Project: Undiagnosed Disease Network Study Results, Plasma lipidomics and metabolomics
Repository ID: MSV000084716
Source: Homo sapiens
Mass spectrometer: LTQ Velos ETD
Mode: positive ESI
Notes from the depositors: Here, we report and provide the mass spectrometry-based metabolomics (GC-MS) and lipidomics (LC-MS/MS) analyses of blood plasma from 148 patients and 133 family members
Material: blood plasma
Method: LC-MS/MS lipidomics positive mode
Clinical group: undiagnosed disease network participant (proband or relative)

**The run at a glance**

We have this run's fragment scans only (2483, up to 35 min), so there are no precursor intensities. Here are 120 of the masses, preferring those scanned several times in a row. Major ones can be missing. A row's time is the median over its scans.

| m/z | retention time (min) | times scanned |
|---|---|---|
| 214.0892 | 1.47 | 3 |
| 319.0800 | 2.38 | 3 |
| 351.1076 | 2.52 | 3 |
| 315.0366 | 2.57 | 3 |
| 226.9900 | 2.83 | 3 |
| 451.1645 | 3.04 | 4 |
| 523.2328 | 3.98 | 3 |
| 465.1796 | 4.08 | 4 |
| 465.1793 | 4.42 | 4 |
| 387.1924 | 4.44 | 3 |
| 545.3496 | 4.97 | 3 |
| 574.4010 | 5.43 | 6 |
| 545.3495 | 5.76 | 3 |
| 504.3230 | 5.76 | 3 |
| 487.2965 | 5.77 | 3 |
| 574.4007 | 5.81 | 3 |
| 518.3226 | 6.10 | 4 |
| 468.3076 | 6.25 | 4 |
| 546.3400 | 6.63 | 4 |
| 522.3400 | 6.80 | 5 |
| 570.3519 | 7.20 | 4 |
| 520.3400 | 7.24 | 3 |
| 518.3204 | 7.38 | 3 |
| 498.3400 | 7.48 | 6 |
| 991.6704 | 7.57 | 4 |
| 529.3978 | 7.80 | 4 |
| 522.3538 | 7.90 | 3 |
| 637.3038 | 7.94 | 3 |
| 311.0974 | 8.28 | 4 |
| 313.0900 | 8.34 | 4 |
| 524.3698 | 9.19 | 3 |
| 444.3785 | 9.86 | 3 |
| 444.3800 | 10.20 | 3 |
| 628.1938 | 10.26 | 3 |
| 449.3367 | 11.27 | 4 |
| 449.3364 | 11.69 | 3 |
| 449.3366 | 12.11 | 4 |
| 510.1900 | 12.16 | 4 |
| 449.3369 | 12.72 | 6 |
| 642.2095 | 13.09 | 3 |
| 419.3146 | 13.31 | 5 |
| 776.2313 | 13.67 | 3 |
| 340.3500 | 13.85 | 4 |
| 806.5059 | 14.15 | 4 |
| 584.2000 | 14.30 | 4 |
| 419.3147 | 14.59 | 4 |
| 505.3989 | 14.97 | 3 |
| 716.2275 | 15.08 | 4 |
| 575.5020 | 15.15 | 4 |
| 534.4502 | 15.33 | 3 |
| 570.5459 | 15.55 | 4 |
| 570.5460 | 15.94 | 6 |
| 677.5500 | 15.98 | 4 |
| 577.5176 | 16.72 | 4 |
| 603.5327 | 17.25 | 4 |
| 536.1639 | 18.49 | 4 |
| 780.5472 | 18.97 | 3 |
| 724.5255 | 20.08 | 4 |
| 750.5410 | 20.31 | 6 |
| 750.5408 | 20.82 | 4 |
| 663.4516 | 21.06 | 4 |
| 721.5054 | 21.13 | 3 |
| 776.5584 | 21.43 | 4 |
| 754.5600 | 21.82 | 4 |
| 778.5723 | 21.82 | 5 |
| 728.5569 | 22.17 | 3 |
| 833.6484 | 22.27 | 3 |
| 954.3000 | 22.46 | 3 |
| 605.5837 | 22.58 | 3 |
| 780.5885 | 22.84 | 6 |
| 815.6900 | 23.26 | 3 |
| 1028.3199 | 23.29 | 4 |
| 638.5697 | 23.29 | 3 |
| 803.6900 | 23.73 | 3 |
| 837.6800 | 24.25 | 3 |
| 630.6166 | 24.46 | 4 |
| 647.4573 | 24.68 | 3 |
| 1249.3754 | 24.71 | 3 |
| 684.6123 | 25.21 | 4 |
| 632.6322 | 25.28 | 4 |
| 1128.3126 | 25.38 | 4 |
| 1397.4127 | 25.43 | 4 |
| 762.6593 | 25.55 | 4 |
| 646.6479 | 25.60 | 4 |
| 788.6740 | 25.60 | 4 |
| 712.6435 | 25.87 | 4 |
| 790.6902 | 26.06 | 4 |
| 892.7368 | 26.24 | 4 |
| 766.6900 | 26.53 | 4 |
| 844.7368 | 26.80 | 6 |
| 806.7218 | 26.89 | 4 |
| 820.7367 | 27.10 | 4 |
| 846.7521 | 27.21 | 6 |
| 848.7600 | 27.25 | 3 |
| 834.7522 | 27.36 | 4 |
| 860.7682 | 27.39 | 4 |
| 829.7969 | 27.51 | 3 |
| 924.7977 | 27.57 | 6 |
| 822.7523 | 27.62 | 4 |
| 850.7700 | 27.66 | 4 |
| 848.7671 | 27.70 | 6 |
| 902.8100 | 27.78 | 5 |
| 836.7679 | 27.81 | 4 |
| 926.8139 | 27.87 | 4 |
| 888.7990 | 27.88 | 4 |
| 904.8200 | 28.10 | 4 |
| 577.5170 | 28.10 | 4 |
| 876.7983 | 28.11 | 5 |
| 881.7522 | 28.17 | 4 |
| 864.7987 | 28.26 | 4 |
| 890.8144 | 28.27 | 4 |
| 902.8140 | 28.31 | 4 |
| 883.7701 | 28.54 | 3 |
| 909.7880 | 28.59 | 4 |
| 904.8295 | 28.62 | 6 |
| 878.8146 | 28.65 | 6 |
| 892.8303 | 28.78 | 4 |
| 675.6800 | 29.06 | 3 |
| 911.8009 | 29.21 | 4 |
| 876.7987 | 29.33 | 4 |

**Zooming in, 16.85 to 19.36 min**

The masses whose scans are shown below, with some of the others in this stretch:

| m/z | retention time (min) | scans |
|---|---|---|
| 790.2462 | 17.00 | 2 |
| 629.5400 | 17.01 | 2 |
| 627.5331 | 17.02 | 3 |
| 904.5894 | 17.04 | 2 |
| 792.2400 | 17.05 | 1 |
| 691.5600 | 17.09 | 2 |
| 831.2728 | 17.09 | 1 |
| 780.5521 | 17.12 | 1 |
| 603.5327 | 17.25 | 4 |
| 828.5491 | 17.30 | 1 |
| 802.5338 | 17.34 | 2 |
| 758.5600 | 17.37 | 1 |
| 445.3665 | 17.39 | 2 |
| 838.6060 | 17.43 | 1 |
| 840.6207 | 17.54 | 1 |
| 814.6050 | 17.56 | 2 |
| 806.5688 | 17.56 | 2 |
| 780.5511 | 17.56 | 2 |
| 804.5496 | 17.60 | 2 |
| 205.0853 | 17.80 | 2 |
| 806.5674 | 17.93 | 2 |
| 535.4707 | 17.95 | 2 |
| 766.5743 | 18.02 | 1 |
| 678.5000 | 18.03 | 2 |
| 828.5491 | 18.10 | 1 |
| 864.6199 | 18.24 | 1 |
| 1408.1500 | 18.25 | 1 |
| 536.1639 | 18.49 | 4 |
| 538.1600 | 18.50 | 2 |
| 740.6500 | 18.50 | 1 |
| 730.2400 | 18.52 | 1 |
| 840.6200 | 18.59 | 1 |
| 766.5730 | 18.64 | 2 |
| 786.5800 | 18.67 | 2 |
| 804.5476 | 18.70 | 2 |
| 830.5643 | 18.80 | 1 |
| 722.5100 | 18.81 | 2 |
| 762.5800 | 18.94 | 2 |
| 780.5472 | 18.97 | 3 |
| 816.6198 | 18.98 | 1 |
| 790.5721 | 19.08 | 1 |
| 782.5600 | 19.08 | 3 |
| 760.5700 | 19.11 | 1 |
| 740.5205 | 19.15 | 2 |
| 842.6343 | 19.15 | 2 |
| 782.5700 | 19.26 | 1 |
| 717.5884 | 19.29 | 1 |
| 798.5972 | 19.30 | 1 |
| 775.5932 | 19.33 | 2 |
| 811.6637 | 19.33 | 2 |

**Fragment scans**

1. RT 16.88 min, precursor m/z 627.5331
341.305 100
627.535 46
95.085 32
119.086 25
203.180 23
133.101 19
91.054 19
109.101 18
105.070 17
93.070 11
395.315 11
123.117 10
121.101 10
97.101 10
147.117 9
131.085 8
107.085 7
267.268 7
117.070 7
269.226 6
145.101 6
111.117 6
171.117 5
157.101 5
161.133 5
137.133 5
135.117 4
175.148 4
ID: Tentative composition C41H71O4+.
Fragment ions:
  627.535 precursor
  395.315 C24H43O4+
  341.305 C21H41O3+
  269.226 C20H29+
  267.268 C18H35O+
  203.180 C15H23+
  171.117 C13H15+
  161.133 C12H17+
  157.101 C12H13+
  147.117 C11H15+
  145.101 C11H13+
  137.133 C10H17+
  135.117 C10H15+
  133.101 C10H13+
  131.085 C10H11+
  123.117 C9H15+
  121.101 C9H13+
  119.086 C9H11+
  117.070 C9H9+
  111.117 C8H15+
  109.101 C8H13+
  107.085 C8H11+
  105.070 C8H9+
  97.101 C7H13+
  95.085 C7H11+
  93.070 C7H9+
  91.054 C7H7+

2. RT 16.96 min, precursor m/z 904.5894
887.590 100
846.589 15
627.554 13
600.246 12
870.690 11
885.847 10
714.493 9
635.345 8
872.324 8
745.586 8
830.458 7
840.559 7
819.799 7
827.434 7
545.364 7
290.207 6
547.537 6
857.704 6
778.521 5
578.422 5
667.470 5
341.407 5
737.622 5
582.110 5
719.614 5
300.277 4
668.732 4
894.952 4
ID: Tentative composition C47H87NO13P+.
Fragment ions:
  887.590 C47H86NO12P+•
  840.559 C42H83NO13P+ (loss of C5H4)
  778.521 C40H77NO11P+ (loss of C7H10O2)
  745.586 C46H82O5P+ (loss of CH5NO8)
  714.493 C35H73NO11P+ (loss of C12H14O2)
  667.470 C38H68O7P+
  627.554 C38H75O6+

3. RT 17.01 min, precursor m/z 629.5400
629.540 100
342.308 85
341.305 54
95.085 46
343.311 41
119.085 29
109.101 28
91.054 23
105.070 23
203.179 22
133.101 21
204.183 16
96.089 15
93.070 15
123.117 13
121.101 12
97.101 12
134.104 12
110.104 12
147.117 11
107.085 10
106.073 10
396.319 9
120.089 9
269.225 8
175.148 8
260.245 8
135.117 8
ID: Tentative composition C41H71O4+. What was isolated is the M+2 isotope of that ion.

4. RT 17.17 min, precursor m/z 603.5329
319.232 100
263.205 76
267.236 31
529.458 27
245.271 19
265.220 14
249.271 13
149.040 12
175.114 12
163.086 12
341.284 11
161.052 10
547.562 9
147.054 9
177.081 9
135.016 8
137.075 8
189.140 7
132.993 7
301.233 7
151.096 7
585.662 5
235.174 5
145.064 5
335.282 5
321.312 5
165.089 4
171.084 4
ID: The ion is C39H71O4+. This scan alone may not settle the call. Some main peaks are unassigned, so the spectrum may be mixed.

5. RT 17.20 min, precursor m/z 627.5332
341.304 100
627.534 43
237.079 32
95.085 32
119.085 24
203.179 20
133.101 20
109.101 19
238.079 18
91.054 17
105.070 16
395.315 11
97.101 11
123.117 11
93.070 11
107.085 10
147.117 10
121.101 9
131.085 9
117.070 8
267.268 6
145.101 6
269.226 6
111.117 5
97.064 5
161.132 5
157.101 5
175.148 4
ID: Tentative composition C41H71O4+.
Fragment ions:
  627.534 precursor
  395.315 C24H43O4+
  341.304 C21H41O3+
  269.226 C20H29+
  267.268 C18H35O+
  203.179 C15H23+
  175.148 C13H19+
  161.132 C12H17+
  157.101 C12H13+
  147.117 C11H15+
  145.101 C11H13+
  133.101 C10H13+
  131.085 C10H11+
  123.117 C9H15+
  121.101 C9H13+
  119.085 C9H11+
  117.070 C9H9+
  111.117 C8H15+
  109.101 C8H13+
  107.085 C8H11+
  105.070 C8H9+
  97.101 C7H13+
  97.064 C6H9O+
  95.085 C7H11+
  93.070 C7H9+
  91.054 C7H7+

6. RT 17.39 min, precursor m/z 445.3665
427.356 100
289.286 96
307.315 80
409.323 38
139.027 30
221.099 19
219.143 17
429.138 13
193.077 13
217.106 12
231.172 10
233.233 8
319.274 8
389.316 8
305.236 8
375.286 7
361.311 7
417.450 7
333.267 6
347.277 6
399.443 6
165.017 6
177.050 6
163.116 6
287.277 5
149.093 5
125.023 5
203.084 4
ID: Tentative composition C29H49O3+. Some main peaks are unassigned, so the spectrum may be mixed.

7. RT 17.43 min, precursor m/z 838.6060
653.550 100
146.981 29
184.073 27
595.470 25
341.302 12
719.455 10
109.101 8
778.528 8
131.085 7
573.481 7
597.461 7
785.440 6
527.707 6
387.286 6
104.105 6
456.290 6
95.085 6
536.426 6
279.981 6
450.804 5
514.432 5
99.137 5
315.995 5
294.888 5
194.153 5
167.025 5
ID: Fragments with one fitting formula: 131.085 C10H11+, 109.101 C8H13+, 95.085 C7H11+. No formula scored well. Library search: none.

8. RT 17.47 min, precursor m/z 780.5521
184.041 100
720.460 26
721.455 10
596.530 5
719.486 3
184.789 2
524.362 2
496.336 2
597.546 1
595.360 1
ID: Tentative composition C44H79NO8P+.

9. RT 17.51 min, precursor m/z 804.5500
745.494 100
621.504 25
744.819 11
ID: The ion is C44H80NNaO8P+. This scan alone may not settle the call. Some main peaks are unassigned, so the spectrum may be mixed.

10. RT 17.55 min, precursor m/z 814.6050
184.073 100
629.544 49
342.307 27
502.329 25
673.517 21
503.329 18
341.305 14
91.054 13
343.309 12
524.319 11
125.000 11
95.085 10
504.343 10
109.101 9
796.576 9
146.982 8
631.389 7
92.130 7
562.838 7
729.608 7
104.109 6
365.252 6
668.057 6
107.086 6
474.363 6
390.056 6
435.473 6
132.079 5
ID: Fragments with one fitting formula: 109.101 C8H13+, 95.085 C7H11+, 91.054 C7H7+. No formula scored well. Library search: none.

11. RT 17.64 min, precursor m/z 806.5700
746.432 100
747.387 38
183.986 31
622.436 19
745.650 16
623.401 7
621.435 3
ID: Tentative composition C46H81NO8P+. This scan alone may not settle the call. Some main peaks are unassigned, so the spectrum may be mixed.

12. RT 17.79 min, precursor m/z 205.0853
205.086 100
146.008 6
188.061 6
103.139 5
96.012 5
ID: Tentative composition C12H13O3+. This scan alone may not settle the call.

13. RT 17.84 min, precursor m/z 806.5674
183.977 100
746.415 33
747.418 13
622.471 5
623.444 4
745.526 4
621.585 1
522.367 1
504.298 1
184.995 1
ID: Tentative composition C46H81NO8P+.
Fragment ions:
  623.444 C36H64O6P+ (loss of C10H17NO2)

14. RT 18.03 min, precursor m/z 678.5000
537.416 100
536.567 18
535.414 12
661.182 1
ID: Reads as inorganic or metal-containing ion. This scan alone may not settle the call.

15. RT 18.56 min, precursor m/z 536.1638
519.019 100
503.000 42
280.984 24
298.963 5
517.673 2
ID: Reads as siloxane background ion. This scan alone may not settle the call.

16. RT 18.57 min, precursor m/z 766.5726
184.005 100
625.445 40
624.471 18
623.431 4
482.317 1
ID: Tentative composition C44H81NO7P+.

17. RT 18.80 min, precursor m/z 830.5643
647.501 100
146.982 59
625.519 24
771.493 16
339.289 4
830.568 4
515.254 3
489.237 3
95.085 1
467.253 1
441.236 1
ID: C46H82NNaO8P+; most likely C46H82NO8P as [M+Na]+. No structure assigned. Likely class: Glycerophospholipids.
Fragment ions:
  830.568 precursor
  771.493 C43H73NaO8P+ (loss of C3H9N)
  625.519 C41H69O4+
  339.289 C21H39O3+
  146.982 C2H5NaO4P+

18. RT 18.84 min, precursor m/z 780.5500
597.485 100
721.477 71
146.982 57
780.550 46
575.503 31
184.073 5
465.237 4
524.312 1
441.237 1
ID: C42H80NNaO8P+; most likely C42H80NO8P as [M+Na]+. No structure assigned.
Fragment ions:
  780.550 precursor
  721.477 C39H71NaO8P+ (loss of C3H9N)
  575.503 C37H67O4+
  146.982 C2H5NaO4P+

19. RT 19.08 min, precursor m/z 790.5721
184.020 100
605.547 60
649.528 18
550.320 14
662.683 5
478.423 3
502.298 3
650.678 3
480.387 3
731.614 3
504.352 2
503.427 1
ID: Tentative composition C46H81NO7P+. This scan alone may not settle the call. Some main peaks are unassigned, so the spectrum may be mixed.

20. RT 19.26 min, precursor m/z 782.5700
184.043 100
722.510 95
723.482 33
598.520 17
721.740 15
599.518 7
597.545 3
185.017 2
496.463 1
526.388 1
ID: Tentatively the lipid PC 36:4 (C44H80NO8P, [M+H]+). This scan alone may not settle the call.
Fragment ions:
  722.510 C41H73NO7P+ (loss of C3H8O)
  598.520 C39H68NO3+ (loss of C5H13O5P)

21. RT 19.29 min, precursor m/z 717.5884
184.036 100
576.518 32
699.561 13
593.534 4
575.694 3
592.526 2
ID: Tentatively the lipid SM 35:1;O2 (C40H81N2O6P, [M+H]+). This scan alone may not settle the call.
Fragment ions:
  184.036 C4H11NO5P+

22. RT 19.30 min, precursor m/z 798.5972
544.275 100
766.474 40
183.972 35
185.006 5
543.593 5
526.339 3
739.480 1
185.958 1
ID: Tentative composition C45H85NO8P+. This scan alone may not settle the call. Some main peaks are unassigned, so the spectrum may be mixed.

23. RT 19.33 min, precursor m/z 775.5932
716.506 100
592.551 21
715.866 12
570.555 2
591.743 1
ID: Tentative composition C42H84N2O8P+.

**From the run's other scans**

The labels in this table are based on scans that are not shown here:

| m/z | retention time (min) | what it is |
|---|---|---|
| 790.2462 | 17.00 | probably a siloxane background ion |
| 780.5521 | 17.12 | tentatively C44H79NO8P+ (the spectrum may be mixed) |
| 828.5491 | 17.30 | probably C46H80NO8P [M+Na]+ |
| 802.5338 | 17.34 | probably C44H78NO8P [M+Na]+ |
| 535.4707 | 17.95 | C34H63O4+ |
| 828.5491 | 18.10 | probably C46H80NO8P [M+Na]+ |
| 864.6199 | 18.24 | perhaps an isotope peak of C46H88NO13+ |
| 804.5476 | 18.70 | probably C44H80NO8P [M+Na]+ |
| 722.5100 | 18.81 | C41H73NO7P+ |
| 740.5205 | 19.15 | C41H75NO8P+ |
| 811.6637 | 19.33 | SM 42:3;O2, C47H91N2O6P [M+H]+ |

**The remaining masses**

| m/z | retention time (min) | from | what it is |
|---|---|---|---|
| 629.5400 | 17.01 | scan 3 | perhaps an isotope peak of C41H71O4+ |
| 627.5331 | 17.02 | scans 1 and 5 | tentatively C41H71O4+ |
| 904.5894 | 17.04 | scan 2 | tentatively C47H87NO13P+ |
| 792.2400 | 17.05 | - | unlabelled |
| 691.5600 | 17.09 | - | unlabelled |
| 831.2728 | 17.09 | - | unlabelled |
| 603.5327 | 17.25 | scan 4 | probably C39H71O4+ (the spectrum may be mixed) |
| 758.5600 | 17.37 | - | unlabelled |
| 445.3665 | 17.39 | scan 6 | tentatively C29H49O3+ (the spectrum may be mixed) |
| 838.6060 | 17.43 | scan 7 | unlabelled |
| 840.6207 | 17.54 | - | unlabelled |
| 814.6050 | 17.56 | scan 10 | unlabelled |
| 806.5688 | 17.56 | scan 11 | tentatively C46H81NO8P+ (the spectrum may be mixed) |
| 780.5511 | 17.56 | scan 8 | tentatively C44H79NO8P+ |
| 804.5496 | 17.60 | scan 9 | probably C44H80NNaO8P+ (the spectrum may be mixed) |
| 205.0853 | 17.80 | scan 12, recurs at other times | tentatively C12H13O3+ (perhaps background, or a peak's tail) |
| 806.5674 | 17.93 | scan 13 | tentatively C46H81NO8P+ |
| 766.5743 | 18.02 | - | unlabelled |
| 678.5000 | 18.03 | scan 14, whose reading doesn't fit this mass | unlabelled |
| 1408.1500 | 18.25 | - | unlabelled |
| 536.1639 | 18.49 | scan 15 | probably a siloxane background ion |
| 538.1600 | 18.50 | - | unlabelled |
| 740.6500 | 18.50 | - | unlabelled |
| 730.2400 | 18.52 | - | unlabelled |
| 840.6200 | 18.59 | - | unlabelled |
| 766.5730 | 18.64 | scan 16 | tentatively C44H81NO7P+ |
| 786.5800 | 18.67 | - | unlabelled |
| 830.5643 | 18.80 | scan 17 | probably C46H82NO8P [M+Na]+ |
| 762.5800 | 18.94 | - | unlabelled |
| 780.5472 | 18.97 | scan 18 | probably C42H80NO8P [M+Na]+ |
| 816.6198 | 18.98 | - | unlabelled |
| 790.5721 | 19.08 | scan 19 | tentatively C46H81NO7P+ (the spectrum may be mixed) |
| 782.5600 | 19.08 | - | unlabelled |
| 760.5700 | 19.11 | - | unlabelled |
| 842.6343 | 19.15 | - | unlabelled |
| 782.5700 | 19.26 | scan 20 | tentatively PC 36:4, C44H80NO8P [M+H]+ |
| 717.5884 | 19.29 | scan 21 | tentatively SM 35:1;O2, C40H81N2O6P [M+H]+ |
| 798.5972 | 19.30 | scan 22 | tentatively C45H85NO8P+ (the spectrum may be mixed) |
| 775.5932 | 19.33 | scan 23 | tentatively C42H84N2O8P+ |